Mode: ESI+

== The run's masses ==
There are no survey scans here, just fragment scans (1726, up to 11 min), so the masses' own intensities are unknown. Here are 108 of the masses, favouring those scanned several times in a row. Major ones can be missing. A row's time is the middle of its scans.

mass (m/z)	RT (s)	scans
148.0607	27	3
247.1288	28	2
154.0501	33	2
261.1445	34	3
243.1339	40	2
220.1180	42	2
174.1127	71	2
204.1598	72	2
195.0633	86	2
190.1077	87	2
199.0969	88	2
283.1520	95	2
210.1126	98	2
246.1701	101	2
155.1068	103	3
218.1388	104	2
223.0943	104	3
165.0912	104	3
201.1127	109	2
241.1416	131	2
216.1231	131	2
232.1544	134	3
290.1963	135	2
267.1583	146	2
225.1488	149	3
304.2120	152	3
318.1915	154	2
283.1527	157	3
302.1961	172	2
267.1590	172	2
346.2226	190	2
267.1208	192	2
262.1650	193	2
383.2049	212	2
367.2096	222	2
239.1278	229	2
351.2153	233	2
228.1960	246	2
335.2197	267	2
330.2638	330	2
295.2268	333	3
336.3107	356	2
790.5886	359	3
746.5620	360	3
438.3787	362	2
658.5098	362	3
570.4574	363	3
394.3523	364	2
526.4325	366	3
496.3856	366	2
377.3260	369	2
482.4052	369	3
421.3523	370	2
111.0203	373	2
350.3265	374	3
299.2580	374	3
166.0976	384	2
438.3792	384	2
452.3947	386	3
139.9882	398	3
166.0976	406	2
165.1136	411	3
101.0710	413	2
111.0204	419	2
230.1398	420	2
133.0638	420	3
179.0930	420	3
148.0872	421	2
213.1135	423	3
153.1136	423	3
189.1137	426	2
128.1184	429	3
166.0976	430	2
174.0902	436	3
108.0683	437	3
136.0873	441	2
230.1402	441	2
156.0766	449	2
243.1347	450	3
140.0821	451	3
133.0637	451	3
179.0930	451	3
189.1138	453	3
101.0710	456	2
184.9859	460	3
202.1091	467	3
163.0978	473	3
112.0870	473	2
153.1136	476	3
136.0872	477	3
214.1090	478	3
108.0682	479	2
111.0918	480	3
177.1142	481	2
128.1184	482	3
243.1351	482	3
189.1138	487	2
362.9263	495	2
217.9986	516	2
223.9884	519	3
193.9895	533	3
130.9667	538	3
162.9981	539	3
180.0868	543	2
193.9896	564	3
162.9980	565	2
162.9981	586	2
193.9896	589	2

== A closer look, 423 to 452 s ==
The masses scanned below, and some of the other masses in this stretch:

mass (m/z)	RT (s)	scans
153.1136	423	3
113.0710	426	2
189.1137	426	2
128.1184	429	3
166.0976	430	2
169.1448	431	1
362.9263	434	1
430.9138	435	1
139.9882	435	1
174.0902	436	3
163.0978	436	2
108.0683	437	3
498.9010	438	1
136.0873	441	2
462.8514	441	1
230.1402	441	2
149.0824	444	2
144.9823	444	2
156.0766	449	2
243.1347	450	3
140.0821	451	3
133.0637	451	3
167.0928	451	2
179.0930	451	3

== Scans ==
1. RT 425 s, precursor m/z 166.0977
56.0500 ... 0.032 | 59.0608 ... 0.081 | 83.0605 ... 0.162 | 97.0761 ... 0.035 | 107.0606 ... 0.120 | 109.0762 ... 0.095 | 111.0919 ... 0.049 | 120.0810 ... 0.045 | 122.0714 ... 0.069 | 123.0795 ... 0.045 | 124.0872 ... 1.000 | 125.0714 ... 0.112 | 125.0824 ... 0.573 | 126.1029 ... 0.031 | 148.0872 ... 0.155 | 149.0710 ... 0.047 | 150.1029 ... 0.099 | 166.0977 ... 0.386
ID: Ion C8H12N3O+, likely [M+H]+ of C8H11N3O; structure open. Estimated probability 0.88.
Candidates for C8H11N3O [M+H]+, with the chance of each: N-(2,5-dimethylpyrimidin-4-yl)acetamide, CC(=O)Nc1nc(C)ncc1C (in silico) 0.09 | CC(=O)Nc1cnc(C)nc1C (in silico) 0.04 | CC(=O)Nc1nc(C)cnc1C (in silico) 0.04 | something else 0.83
Peak assignments: m/z 59.0608 C2H7N2+ | m/z 83.0605 C4H7N2+ loss of C4H5NO | m/z 107.0606 C6H7N2+ loss of C2H5NO | m/z 109.0762 C6H9N2+ loss of C2H3NO | m/z 111.0919 C6H11N2+ loss of C2HNO | m/z 122.0714 C6H8N3+ loss of C2H4O | m/z 124.0872 C6H10N3+ loss of C2H2O | m/z 125.0714 C6H9N2O+ loss of C2H3N | m/z 148.0872 C8H10N3+ loss of H2O | m/z 149.0710 C8H9N2O+ loss of NH3 | m/z 166.0977 precursor

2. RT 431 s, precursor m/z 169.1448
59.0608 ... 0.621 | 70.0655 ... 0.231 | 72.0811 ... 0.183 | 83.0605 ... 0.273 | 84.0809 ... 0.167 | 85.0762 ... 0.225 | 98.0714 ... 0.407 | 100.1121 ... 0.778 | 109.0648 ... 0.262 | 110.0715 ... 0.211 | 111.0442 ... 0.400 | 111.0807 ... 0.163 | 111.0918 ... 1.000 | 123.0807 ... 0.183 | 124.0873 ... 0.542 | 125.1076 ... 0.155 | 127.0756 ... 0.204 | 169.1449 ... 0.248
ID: Ion C8H17N4+, likely [M+H]+ of C8H16N4; structure open. Estimated probability 0.81.
Peak assignments: m/z 59.0608 C2H7N2+ | m/z 70.0655 C4H8N+ loss of C4H9N3 | m/z 72.0811 C4H10N+ loss of C4H7N3 | m/z 83.0605 C4H7N2+ loss of C4H10N2 | m/z 84.0809 C5H10N+ loss of C3H7N3 | m/z 85.0762 C4H9N2+ loss of C4H8N2 | m/z 98.0714 C4H8N3+ loss of C4H9N | m/z 100.1121 C6H14N+ loss of C2H3N3 | m/z 110.0715 C5H8N3+ loss of C3H9N | m/z 111.0918 C6H11N2+ loss of C2H6N2 | m/z 124.0873 C6H10N3+ loss of C2H7N | m/z 125.1076 C7H13N2+ loss of CH4N2 | m/z 169.1449 precursor

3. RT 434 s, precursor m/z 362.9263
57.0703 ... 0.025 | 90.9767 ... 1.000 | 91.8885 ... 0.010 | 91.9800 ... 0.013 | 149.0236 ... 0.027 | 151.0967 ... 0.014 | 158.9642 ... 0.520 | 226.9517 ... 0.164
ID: Reads as salt cluster ion. Estimated probability 0.94.

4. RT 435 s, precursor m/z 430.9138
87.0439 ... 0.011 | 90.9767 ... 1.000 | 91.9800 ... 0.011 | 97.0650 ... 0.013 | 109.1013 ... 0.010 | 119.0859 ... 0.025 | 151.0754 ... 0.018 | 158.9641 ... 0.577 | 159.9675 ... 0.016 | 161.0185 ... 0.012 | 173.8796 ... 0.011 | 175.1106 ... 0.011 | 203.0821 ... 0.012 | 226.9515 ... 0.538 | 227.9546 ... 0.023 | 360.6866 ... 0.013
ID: Reads as salt cluster ion. Estimated probability 0.84.

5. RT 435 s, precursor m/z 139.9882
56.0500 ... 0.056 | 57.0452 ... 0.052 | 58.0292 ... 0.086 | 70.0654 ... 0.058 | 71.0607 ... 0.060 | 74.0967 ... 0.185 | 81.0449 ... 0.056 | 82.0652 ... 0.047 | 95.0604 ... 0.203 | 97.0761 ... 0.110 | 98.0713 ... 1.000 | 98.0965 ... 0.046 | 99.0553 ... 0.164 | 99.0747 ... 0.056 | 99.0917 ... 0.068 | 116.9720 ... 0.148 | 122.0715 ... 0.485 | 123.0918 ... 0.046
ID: Not annotated.

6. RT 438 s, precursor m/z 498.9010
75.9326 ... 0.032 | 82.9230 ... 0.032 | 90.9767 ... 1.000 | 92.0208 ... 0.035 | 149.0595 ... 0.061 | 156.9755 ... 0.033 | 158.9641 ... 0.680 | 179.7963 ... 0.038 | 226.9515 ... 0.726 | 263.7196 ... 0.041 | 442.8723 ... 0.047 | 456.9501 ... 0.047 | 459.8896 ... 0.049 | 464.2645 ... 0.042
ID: Reads as salt cluster ion. Estimated probability 0.96.

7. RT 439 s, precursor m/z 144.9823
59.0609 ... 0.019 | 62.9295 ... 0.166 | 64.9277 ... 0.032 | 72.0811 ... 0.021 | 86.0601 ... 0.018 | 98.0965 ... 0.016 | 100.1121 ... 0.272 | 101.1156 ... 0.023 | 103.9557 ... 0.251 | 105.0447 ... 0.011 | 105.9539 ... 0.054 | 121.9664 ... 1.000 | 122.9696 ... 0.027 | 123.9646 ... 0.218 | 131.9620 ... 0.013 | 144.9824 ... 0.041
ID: Reads as inorganic or metal-containing ion. Estimated probability 0.80.

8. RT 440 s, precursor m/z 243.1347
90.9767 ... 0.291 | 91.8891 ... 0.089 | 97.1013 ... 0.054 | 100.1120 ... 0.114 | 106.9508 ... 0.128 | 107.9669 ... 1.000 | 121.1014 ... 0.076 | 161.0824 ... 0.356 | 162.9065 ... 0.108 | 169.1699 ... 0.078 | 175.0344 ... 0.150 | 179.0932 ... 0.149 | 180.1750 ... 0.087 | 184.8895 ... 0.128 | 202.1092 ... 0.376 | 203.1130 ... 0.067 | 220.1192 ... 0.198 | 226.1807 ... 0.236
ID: Tentative composition C12H15N6+. This ion alone may not settle the call. Much of the strong signal is not assigned to this ion.

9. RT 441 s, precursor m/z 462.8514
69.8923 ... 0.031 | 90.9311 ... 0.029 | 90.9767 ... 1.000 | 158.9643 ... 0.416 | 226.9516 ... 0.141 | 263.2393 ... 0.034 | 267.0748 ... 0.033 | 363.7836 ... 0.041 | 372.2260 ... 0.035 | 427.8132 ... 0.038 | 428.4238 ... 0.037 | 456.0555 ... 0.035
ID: Reads as salt cluster ion (C4H8O10Cl2Na6K+). Estimated probability 0.87.

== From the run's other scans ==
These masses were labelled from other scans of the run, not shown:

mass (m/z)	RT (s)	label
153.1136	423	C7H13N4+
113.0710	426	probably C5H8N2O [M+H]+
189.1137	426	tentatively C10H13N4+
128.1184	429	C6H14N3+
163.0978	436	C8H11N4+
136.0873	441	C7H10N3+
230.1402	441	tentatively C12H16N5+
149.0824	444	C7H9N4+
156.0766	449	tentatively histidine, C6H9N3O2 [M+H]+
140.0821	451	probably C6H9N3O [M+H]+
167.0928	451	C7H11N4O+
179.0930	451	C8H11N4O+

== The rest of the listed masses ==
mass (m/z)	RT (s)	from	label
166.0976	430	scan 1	probably C8H11N3O [M+H]+
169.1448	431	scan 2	probably C8H16N4 [M+H]+
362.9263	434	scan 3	probably a salt cluster ion
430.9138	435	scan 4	probably a salt cluster ion
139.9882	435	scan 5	not assigned
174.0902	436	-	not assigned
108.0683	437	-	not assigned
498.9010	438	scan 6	probably a salt cluster ion
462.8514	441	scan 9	probably a salt cluster ion
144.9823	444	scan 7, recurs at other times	probably an inorganic or metal-containing ion (perhaps background, or a peak's tail)
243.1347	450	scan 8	tentatively C12H15N6+ (the spectrum may be mixed)
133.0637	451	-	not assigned